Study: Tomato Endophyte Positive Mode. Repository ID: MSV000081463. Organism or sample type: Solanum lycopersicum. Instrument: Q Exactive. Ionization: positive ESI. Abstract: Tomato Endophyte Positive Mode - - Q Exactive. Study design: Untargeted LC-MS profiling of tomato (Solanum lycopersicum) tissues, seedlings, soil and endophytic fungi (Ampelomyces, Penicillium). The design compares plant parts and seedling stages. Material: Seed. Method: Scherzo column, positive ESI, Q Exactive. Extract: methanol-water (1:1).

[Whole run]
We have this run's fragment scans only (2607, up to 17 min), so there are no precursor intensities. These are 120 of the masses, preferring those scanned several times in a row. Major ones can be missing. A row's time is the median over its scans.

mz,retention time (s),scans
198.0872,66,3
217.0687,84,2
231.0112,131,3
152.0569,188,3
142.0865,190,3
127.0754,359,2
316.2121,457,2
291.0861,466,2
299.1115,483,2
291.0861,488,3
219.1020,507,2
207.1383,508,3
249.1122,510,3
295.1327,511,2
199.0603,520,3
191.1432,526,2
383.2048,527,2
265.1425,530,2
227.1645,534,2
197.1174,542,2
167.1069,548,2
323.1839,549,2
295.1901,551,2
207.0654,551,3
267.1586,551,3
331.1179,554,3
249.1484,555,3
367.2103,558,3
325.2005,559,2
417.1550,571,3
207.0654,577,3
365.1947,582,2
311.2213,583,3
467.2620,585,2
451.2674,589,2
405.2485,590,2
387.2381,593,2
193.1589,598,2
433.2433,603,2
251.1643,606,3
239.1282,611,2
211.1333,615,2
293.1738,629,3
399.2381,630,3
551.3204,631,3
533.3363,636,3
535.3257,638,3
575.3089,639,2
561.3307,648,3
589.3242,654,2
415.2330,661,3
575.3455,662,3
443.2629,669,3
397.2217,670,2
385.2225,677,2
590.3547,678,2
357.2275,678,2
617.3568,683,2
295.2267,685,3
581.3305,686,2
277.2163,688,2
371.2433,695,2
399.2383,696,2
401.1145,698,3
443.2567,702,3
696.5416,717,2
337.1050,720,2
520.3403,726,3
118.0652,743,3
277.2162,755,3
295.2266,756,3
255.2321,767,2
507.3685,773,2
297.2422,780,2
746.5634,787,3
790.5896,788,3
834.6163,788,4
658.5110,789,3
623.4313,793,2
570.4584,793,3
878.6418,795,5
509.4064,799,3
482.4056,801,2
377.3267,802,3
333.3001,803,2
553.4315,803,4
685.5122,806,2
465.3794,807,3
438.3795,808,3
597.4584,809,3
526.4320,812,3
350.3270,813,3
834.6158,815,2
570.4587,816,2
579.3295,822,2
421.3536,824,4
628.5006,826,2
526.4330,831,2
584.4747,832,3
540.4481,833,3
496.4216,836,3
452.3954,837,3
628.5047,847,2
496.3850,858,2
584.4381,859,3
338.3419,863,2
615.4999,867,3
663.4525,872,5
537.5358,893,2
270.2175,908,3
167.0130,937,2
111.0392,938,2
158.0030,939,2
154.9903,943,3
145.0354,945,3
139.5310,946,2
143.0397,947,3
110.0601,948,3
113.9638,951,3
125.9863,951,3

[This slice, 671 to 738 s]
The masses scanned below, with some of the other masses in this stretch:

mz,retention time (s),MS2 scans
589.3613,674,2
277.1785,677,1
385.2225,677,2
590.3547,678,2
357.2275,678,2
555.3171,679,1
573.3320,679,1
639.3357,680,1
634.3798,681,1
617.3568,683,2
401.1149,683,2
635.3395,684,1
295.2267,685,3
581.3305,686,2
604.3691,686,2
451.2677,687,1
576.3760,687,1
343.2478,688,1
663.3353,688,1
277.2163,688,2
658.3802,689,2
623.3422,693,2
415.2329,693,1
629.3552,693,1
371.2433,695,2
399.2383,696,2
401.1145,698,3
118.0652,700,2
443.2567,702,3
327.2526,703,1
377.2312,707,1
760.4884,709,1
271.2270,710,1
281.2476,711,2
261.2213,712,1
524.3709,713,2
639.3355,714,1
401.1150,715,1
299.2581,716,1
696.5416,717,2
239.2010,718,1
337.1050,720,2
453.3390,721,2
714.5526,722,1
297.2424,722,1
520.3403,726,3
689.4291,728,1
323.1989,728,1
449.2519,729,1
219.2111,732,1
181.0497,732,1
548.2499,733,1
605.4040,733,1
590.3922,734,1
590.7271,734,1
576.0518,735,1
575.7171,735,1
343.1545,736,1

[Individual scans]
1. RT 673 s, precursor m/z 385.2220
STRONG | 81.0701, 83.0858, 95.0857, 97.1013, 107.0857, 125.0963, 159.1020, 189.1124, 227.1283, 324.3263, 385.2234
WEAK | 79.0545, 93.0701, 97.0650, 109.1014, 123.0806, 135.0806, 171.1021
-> Small ions: 159.1020 C8H15O3+, 125.0963 C8H13O+, 109.1014 C8H13+, 107.0857 C8H11+, 97.1013 C7H13+, 95.0857 C7H11+, 93.0701 C7H9+, 83.0858 C6H11+, 81.0701 C6H9+, 79.0545 C6H7+.

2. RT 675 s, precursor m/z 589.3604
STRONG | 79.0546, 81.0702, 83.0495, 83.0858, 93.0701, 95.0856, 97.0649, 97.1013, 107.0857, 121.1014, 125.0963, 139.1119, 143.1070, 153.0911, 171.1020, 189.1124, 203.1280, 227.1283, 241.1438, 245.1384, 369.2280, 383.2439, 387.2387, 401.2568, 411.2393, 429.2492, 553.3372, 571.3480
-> Best ion formula, uncertain: C30H53O11+.
Fragment ions:
79.0546: C6H7+
81.0702: C6H9+
83.0495: C5H7O+
83.0858: C6H11+
93.0701: C7H9+
95.0856: C7H11+
97.0649: C6H9O+
97.1013: C7H13+
107.0857: C8H11+
121.1014: C9H13+
125.0963: C8H13O+
139.1119: C9H15O+
143.1070: C8H15O2+
153.0911: C9H13O2+
171.1020: C9H15O3+
189.1124: C9H17O4+
203.1280: C10H19O4+
227.1283: C12H19O4+
241.1438: C13H21O4+
245.1384: C12H21O5+
369.2280: C20H33O6+
383.2439: C21H35O6+
387.2387: C20H35O7+
411.2393: C22H35O7+
429.2492: C22H37O8+
553.3372: C30H49O9+ (2 H2O lost)
571.3480: C30H51O10+ (H2O lost)

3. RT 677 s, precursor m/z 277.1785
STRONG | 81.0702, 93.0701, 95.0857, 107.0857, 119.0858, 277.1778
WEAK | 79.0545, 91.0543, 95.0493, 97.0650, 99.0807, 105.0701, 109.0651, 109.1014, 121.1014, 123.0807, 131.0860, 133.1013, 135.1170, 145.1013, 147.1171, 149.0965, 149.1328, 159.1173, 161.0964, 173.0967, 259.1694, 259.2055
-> Mass differences fit H2O to 259.1694. Small ions: 159.1173 C12H15+, 149.1328 C11H17+, 149.0965 C10H13O+, 147.1171 C11H15+, 145.1013 C11H13+, 135.1170 C10H15+, 133.1013 C10H13+, 131.0860 C10H11+, 123.0807 C8H11O+, 121.1014 C9H13+, 119.0858 C9H11+, 109.1014 C8H13+, 109.0651 C7H9O+, 107.0857 C8H11+, 105.0701 C8H9+, 99.0807 C6H11O+, 97.0650 C6H9O+, 95.0857 C7H11+, 95.0493 C6H7O+, 93.0701 C7H9+, 91.0543 C7H7+, 81.0702 C6H9+, 79.0545 C6H7+. Possible markers: 91.0543 (benzyl or tropylium).

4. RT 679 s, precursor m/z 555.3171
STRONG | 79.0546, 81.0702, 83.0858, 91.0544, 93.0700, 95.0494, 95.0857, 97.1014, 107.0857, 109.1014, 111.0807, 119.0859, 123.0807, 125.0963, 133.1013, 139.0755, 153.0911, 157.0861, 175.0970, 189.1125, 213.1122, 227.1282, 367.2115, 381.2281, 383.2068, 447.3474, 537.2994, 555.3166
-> Best ion formula, uncertain: C30H43N4O6+. This ion alone may not settle the call. (p = 0.65).
Fragment ions:
79.0546: C6H7+
81.0702: C6H9+
83.0858: C6H11+
91.0544: C7H7+
93.0700: C7H9+
95.0494: C6H7O+
95.0857: C7H11+
97.1014: C7H13+
107.0857: C8H11+
109.1014: C8H13+
111.0807: C7H11O+
119.0859: C9H11+
123.0807: C8H11O+
125.0963: C8H13O+
133.1013: C10H13+
139.0755: C8H11O2+
153.0911: C9H13O2+
157.0861: C8H13O3+
175.0970: C8H15O4+
189.1125: C9H17O4+
213.1122: C11H17O4+
227.1282: C12H19O4+
367.2115: C20H31O6+
383.2068: C18H29N3O6+•
555.3166: precursor

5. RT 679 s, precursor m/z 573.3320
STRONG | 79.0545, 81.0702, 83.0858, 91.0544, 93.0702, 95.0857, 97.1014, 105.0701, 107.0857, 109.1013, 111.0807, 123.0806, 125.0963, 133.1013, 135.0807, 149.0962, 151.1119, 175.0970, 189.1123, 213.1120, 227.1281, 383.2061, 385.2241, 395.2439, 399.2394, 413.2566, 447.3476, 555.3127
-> Ranked ion formulas (unconfirmed): C35H45N2O5+, score 0.25. Small ions: 151.1119 C10H15O+, 149.0962 C10H13O+, 135.0807 C9H11O+, 133.1013 C10H13+, 125.0963 C8H13O+, 123.0806 C8H11O+, 111.0807 C7H11O+, 109.1013 C8H13+, 107.0857 C8H11+, 105.0701 C8H9+, 97.1014 C7H13+, 95.0857 C7H11+, 93.0702 C7H9+, 91.0544 C7H7+, 83.0858 C6H11+, 81.0702 C6H9+, 79.0545 C6H7+. Possible markers: 91.0544 (benzyl or tropylium).

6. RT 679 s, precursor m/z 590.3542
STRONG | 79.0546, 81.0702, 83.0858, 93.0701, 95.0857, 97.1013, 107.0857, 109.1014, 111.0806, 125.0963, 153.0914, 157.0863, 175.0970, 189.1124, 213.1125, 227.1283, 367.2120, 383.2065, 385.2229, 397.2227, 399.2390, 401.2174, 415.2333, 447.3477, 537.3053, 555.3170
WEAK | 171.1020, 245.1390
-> Ranked ion formulas (unconfirmed): C29H52NO11+, score 0.79. Under C29H52NO11+: assigned product ions: 555.3170 C29H47O10+, 537.3053 C29H45O9+, 447.3477 C28H47O4+, 415.2333 C21H35O8+, 401.2174 C20H33O8+, 399.2390 C21H35O7+, 397.2227 C21H33O7+, 385.2229 C20H33O7+, 383.2065 C20H31O7+, 367.2120 C20H31O6+, 245.1390 C12H21O5+, 227.1283 C12H19O4+, 213.1125 C11H17O4+, 189.1124 C9H17O4+, 175.0970 C8H15O4+, 171.1020 C9H15O3+, 157.0863 C8H13O3+, 153.0914 C9H13O2+, 125.0963 C8H13O+, 111.0806 C7H11O+, 109.1014 C8H13+, 107.0857 C8H11+, 97.1013 C7H13+, 95.0857 C7H11+, 93.0701 C7H9+, 83.0858 C6H11+, 81.0702 C6H9+, 79.0546 C6H7+. Mass differences fit H2O + NH3 to 555.3170.

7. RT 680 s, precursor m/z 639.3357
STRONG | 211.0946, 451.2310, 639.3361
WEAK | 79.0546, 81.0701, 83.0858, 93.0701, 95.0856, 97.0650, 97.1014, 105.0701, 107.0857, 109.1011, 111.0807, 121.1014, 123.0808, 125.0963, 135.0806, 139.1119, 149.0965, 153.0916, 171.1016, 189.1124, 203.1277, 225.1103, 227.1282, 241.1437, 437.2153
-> Best ion formula, uncertain: C31H52NaO12+.
Fragment ions:
79.0546: C6H7+
81.0701: C6H9+
83.0858: C6H11+
93.0701: C7H9+
95.0856: C7H11+
97.0650: C6H9O+
97.1014: C7H13+
105.0701: C8H9+
107.0857: C8H11+
109.1011: C8H13+
111.0807: C7H11O+
121.1014: C9H13+
123.0808: C8H11O+
125.0963: C8H13O+
135.0806: C9H11O+
139.1119: C9H15O+
149.0965: C10H13O+
153.0916: C9H13O2+
171.1016: C9H15O3+
189.1124: C9H17O4+
203.1277: C10H19O4+
211.0946: C9H16NaO4+
225.1103: C10H18NaO4+
227.1282: C12H19O4+
241.1437: C13H21O4+
437.2153: C21H34NaO8+
451.2310: C22H36NaO8+
639.3361: precursor

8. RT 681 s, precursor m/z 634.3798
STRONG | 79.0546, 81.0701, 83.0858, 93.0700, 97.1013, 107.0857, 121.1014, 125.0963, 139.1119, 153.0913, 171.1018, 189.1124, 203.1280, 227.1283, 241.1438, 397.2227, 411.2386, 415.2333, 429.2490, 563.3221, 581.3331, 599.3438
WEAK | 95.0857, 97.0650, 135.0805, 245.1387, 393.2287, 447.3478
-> Best ion formula, uncertain: C31H56NO12+.
Fragment ions:
79.0546: C6H7+
81.0701: C6H9+
83.0858: C6H11+
93.0700: C7H9+
95.0857: C7H11+
97.0650: C6H9O+
97.1013: C7H13+
107.0857: C8H11+
121.1014: C9H13+
125.0963: C8H13O+
135.0805: C9H11O+
139.1119: C9H15O+
153.0913: C9H13O2+
171.1018: C9H15O3+
189.1124: C9H17O4+
203.1280: C10H19O4+
227.1283: C12H19O4+
241.1438: C13H21O4+
245.1387: C12H21O5+
397.2227: C21H33O7+
411.2386: C22H35O7+
415.2333: C21H35O8+
429.2490: C22H37O8+
447.3478: C28H47O4+
563.3221: C31H47O9+
581.3331: C31H49O10+ (2 H2O + NH3 lost)
599.3438: C31H51O11+ (H2O + NH3 lost)

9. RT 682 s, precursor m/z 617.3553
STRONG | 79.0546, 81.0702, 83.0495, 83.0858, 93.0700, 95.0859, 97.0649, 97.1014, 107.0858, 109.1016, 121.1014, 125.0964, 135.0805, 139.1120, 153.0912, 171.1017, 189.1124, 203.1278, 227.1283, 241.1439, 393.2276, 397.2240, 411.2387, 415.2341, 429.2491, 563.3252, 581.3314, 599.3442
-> Best ion formula, uncertain: C31H53O12+.
Fragment ions:
79.0546: C6H7+
81.0702: C6H9+
83.0495: C5H7O+
83.0858: C6H11+
93.0700: C7H9+
95.0859: C7H11+
97.0649: C6H9O+
97.1014: C7H13+
107.0858: C8H11+
109.1016: C8H13+
121.1014: C9H13+
125.0964: C8H13O+
135.0805: C9H11O+
139.1120: C9H15O+
153.0912: C9H13O2+
171.1017: C9H15O3+
189.1124: C9H17O4+
203.1278: C10H19O4+
227.1283: C12H19O4+
241.1439: C13H21O4+
393.2276: C22H33O6+
397.2240: C21H33O7+
411.2387: C22H35O7+
415.2341: C21H35O8+
429.2491: C22H37O8+
581.3314: C31H49O10+ (2 H2O lost)
599.3442: C31H51O11+ (H2O lost)

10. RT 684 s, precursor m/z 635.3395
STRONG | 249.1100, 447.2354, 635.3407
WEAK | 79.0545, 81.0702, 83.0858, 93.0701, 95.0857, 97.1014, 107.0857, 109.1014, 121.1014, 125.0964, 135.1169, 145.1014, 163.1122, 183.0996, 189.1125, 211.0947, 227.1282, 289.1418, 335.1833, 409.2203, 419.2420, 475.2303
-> Best ion formula, uncertain: C32H52NaO11+. This ion alone may not settle the call. (p = 0.75).
Fragment ions:
79.0545: C6H7+
81.0702: C6H9+
83.0858: C6H11+
93.0701: C7H9+
95.0857: C7H11+
97.1014: C7H13+
107.0857: C8H11+
109.1014: C8H13+
121.1014: C9H13+
125.0964: C8H13O+
135.1169: C10H15+
145.1014: C11H13+
163.1122: C11H15O+
183.0996: C8H16NaO3+
189.1125: C9H17O4+
211.0947: C9H16NaO4+
227.1282: C12H19O4+
249.1100: C12H18NaO4+
289.1418: C15H22NaO4+
335.1833: C17H28NaO5+
409.2203: C20H34NaO7+
447.2354: C23H36NaO7+
475.2303: C24H36NaO8+
635.3407: precursor

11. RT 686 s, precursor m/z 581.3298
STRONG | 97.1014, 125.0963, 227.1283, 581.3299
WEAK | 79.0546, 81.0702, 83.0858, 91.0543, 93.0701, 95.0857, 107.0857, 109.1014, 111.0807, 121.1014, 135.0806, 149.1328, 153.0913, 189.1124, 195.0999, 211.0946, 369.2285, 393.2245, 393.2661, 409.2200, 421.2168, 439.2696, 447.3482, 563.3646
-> Best ion formula, uncertain: C29H50NaO10+.
Fragment ions:
79.0546: C6H7+
81.0702: C6H9+
83.0858: C6H11+
91.0543: C7H7+
93.0701: C7H9+
95.0857: C7H11+
97.1014: C7H13+
107.0857: C8H11+
109.1014: C8H13+
111.0807: C7H11O+
121.1014: C9H13+
125.0963: C8H13O+
135.0806: C9H11O+
149.1328: C11H17+
153.0913: C9H13O2+
189.1124: C9H17O4+
195.0999: C9H16NaO3+
211.0946: C9H16NaO4+
227.1283: C12H19O4+
369.2285: C20H33O6+
393.2245: C20H34NaO6+
409.2200: C20H34NaO7+
439.2696: C24H39O7+
581.3299: precursor

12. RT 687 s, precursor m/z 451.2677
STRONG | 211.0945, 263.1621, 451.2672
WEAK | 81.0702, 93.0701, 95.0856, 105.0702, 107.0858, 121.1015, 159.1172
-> Small ions: 107.0858 C8H11+, 95.0856 C7H11+, 93.0701 C7H9+, 81.0702 C6H9+.

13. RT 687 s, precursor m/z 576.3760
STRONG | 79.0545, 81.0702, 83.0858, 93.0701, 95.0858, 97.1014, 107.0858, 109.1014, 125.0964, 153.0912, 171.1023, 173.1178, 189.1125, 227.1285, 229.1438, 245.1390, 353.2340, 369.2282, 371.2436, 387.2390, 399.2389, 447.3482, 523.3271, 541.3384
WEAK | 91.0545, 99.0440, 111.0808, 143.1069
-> Best ion formula, uncertain: C29H54NO10+.
Fragment ions:
79.0545: C6H7+
81.0702: C6H9+
83.0858: C6H11+
91.0545: C7H7+
93.0701: C7H9+
95.0858: C7H11+
97.1014: C7H13+
99.0440: C5H7O2+
107.0858: C8H11+
109.1014: C8H13+
111.0808: C7H11O+
125.0964: C8H13O+
143.1069: C8H15O2+
153.0912: C9H13O2+
171.1023: C9H15O3+
173.1178: C9H17O3+
189.1125: C9H17O4+
227.1285: C12H19O4+
229.1438: C12H21O4+
245.1390: C12H21O5+
353.2340: C20H33O5+
369.2282: C20H33O6+
371.2436: C20H35O6+
387.2390: C20H35O7+
399.2389: C21H35O7+
447.3482: C28H47O4+
523.3271: C29H47O8+ (2 H2O + NH3 lost)
541.3384: C29H49O9+ (H2O + NH3 lost)

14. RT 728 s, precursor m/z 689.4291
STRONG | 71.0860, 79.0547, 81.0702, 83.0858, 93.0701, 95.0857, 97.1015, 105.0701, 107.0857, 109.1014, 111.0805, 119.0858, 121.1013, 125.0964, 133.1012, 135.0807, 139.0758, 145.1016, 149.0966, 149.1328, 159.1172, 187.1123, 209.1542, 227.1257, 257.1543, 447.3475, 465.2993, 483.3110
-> Best ion formula, uncertain: C39H61O10+. (p = 0.52).
Fragment ions:
71.0860: C5H11+
79.0547: C6H7+
81.0702: C6H9+
83.0858: C6H11+
93.0701: C7H9+
95.0857: C7H11+
97.1015: C7H13+
105.0701: C8H9+
107.0857: C8H11+
109.1014: C8H13+
111.0805: C7H11O+
119.0858: C9H11+
121.1013: C9H13+
125.0964: C8H13O+
133.1012: C10H13+
135.0807: C9H11O+
139.0758: C8H11O2+
145.1016: C11H13+
149.0966: C10H13O+
149.1328: C11H17+
159.1172: C12H15+
187.1123: C13H15O+
209.1542: C13H21O2+
257.1543: C17H21O2+
447.3475: C28H47O4+
465.2993: C30H41O4+
483.3110: C30H43O5+

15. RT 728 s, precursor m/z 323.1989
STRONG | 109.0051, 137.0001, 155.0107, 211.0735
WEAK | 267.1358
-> Likely butyl 3-dibutoxyphosphorylpropanoate, CCCCOC(=O)CCP(=O)(OCCCC)OCCCC (C15H31O5P, [M+H]+). (p = 0.72). Class: Organic phosphonic acids and derivatives.
Candidates for C15H31O5P [M+H]+, with the chance of each:
butyl 3-dibutoxyphosphorylpropanoate, CCCCOC(=O)CCP(=O)(OCCCC)OCCCC (0.72)
none of these (0.28)
Fragment ions:
109.0051: C2H6O3P+
137.0001: C3H6O4P+
155.0107: C3H8O5P+
211.0735: C7H16O5P+
267.1358: C11H24O5P+ (C4H8 lost)

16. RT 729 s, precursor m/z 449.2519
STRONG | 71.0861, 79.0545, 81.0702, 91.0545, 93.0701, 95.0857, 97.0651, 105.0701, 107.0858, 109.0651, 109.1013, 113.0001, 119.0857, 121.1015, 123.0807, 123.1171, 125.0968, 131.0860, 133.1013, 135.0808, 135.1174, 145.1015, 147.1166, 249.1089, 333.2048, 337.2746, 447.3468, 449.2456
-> Ranked ion formulas (unconfirmed): C23H38NaO7+, score 0.15. Small ions: 147.1166 C11H15+, 145.1015 C11H13+, 135.1174 C10H15+, 135.0808 C9H11O+, 133.1013 C10H13+, 131.0860 C10H11+, 125.0968 C8H13O+, 123.1171 C9H15+, 123.0807 C8H11O+, 121.1015 C9H13+, 119.0857 C9H11+, 109.1013 C8H13+, 109.0651 C7H9O+, 107.0858 C8H11+, 105.0701 C8H9+, 97.0651 C6H9O+, 95.0857 C7H11+, 93.0701 C7H9+, 91.0545 C7H7+, 81.0702 C6H9+, 79.0545 C6H7+, 71.0861 C5H11+. Possible markers: 91.0545 (benzyl or tropylium).

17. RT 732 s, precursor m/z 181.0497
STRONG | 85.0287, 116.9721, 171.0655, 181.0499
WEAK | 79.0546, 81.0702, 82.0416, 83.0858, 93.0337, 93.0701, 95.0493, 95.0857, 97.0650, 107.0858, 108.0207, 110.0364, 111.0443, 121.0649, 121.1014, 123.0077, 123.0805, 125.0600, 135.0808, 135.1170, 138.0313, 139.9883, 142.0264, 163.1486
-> The ion is C9H9O4+. Possibly formed in the source. (p = 1.00).
Fragment ions:
79.0546: C6H7+
81.0702: C6H9+ (C3O4 lost)
85.0287: C4H5O2+ (C5H4O2 lost)
93.0337: C6H5O+ (C3H4O3 lost)
93.0701: C7H9+ (C2O4 lost)
95.0493: C6H7O+ (C3H2O3 lost)
97.0650: C6H9O+ (C3O3 lost)
108.0207: C6H4O2+•
110.0364: C6H6O2+•
111.0443: C6H7O2+ (C3H2O2 lost)
125.0600: C7H9O2+ (C2O2 lost)
138.0313: C7H6O3+•
142.0264: C6H6O4+•
181.0499: precursor

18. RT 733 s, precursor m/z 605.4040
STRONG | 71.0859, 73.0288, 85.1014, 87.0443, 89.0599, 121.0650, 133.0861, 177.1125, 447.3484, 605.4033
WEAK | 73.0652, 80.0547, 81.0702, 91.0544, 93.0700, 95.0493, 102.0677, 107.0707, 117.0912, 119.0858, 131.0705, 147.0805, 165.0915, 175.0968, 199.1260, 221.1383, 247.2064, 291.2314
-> Ranked ion formulas (unconfirmed): C35H57O8+, score 0.34. Small ions: 165.0915 C10H13O2+, 133.0861 C6H13O3+, 131.0705 C6H11O3+, 121.0650 C8H9O+, 119.0858 C9H11+, 117.0912 C6H13O2+, 93.0700 C7H9+, 91.0544 C7H7+, 89.0599 C4H9O2+, 87.0443 C4H7O2+, 85.1014 C6H13+, 73.0652 C4H9O+, 73.0288 C3H5O2+, 71.0859 C5H11+. Possible markers: 133.0861 (polyethylene glycol unit), 89.0599 (polyethylene glycol unit).

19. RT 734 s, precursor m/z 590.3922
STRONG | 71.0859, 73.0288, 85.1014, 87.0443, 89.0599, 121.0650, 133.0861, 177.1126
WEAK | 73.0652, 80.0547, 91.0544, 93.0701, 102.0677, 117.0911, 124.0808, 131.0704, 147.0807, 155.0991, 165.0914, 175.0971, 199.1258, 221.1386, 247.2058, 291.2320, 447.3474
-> Ranked ion formulas (unconfirmed): C30H56NO10+, score 0.09. Small ions: 165.0914 C10H13O2+, 133.0861 C6H13O3+, 131.0704 C6H11O3+, 121.0650 C8H9O+, 93.0701 C7H9+, 91.0544 C7H7+, 89.0599 C4H9O2+, 87.0443 C4H7O2+, 85.1014 C6H13+, 73.0652 C4H9O+, 73.0288 C3H5O2+, 71.0859 C5H11+. Possible markers: 133.0861 (polyethylene glycol unit), 89.0599 (polyethylene glycol unit).

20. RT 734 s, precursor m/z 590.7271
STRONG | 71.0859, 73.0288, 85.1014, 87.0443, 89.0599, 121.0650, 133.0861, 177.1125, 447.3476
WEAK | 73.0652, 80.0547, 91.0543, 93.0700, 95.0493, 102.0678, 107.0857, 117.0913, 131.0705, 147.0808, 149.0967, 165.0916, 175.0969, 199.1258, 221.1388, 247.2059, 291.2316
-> Small ions: 165.0916 C10H13O2+, 133.0861 C6H13O3+, 131.0705 C6H11O3+, 121.0650 C8H9O+, 93.0700 C7H9+, 91.0543 C7H7+, 89.0599 C4H9O2+, 87.0443 C4H7O2+, 85.1014 C6H13+, 73.0652 C4H9O+, 73.0288 C3H5O2+, 71.0859 C5H11+. Possible markers: 133.0861 (polyethylene glycol unit), 89.0599 (polyethylene glycol unit).

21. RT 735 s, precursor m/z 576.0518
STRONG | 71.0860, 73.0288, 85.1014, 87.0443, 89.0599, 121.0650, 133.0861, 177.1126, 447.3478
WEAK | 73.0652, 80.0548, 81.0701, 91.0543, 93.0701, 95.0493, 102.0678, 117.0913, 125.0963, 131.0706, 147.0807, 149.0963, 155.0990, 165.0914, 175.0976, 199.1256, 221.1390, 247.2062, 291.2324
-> Ranked ion formulas (unconfirmed): C17H24NO17P2+, score 0.25. Small ions: 149.0963 C10H13O+, 133.0861 C6H13O3+, 131.0706 C6H11O3+, 121.0650 C8H9O+, 117.0913 C6H13O2+, 93.0701 C7H9+, 91.0543 C7H7+, 89.0599 C4H9O2+, 87.0443 C4H7O2+, 85.1014 C6H13+, 73.0652 C4H9O+, 73.0288 C3H5O2+, 71.0860 C5H11+. Possible markers: 133.0861 (polyethylene glycol unit), 89.0599 (polyethylene glycol unit).

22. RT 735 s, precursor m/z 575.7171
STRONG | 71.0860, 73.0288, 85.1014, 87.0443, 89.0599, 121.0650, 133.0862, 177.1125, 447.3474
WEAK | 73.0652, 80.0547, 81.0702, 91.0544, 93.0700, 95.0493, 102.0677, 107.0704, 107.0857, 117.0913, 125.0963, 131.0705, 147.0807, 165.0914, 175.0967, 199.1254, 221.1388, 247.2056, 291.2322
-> Small ions: 133.0862 C6H13O3+, 131.0705 C6H11O3+, 121.0650 C8H9O+, 117.0913 C6H13O2+, 107.0857 C8H11+, 93.0700 C7H9+, 91.0544 C7H7+, 89.0599 C4H9O2+, 87.0443 C4H7O2+, 85.1014 C6H13+, 73.0652 C4H9O+, 73.0288 C3H5O2+, 71.0860 C5H11+. Possible markers: 133.0862 (polyethylene glycol unit), 89.0599 (polyethylene glycol unit).

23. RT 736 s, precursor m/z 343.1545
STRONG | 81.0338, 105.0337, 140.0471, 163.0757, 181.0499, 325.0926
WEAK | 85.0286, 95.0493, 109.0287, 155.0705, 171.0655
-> Best ion formula, uncertain: C20H23O5+. (p = 0.69).
Fragment ions:
81.0338: C5H5O+
85.0286: C4H5O2+
95.0493: C6H7O+
105.0337: C7H5O+
109.0287: C6H5O2+
140.0471: C7H8O3+•
155.0705: C8H11O3+
163.0757: C10H11O2+
171.0655: C8H11O4+
181.0499: C9H9O4+

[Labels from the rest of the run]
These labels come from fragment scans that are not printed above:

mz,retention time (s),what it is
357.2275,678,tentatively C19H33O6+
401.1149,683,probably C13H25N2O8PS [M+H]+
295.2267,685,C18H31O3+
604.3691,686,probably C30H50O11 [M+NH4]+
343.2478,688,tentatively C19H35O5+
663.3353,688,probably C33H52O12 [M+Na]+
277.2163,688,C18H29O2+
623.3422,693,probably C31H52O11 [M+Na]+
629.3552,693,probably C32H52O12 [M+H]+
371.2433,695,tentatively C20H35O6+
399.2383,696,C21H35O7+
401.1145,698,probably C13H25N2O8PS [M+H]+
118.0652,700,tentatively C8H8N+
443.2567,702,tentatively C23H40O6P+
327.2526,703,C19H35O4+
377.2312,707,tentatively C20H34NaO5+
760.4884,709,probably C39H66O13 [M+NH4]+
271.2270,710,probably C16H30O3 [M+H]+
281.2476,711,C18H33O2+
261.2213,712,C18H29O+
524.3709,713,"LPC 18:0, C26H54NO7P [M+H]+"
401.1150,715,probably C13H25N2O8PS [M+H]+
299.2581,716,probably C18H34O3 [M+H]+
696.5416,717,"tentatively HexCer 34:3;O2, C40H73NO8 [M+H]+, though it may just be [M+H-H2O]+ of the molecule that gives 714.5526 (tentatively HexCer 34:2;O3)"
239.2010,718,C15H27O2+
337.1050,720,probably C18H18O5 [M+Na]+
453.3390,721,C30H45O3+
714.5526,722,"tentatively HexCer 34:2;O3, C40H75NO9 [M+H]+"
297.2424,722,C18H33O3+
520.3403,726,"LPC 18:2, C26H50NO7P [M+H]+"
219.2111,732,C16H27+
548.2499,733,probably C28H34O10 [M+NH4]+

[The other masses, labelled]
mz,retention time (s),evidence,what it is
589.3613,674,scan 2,tentatively C30H53O11+
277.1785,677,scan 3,unlabelled
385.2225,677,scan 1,unlabelled
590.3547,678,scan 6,unlabelled
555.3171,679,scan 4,tentatively C30H43N4O6+
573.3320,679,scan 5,unlabelled
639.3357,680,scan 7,tentatively C31H52NaO12+
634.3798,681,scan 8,tentatively C31H56NO12+
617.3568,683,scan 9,tentatively C31H53O12+
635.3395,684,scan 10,tentatively C32H52NaO11+
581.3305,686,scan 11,tentatively C29H50NaO10+
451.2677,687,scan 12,unlabelled
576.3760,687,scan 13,tentatively C29H54NO10+
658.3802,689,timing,probably [M+NH4]+ of the molecule that gives 663.3353 (C33H52O12)
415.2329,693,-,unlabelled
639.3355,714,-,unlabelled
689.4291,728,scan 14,tentatively C39H61O10+
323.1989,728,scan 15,"likely butyl 3-dibutoxyphosphorylpropanoate, C15H31O5P [M+H]+, usually a lab contaminant"
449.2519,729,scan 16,unlabelled
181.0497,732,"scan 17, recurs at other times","C9H9O4+ (perhaps background, or a peak's tail)"
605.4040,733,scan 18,unlabelled
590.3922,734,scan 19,unlabelled
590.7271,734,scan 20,unlabelled
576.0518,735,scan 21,unlabelled
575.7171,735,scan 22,unlabelled
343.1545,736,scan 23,tentatively C20H23O5+

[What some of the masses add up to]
- At 688 s, 2 masses probably come from one molecule, C33H52O12: 663.3353 [M+Na]+ and 658.3802 [M+NH4]+.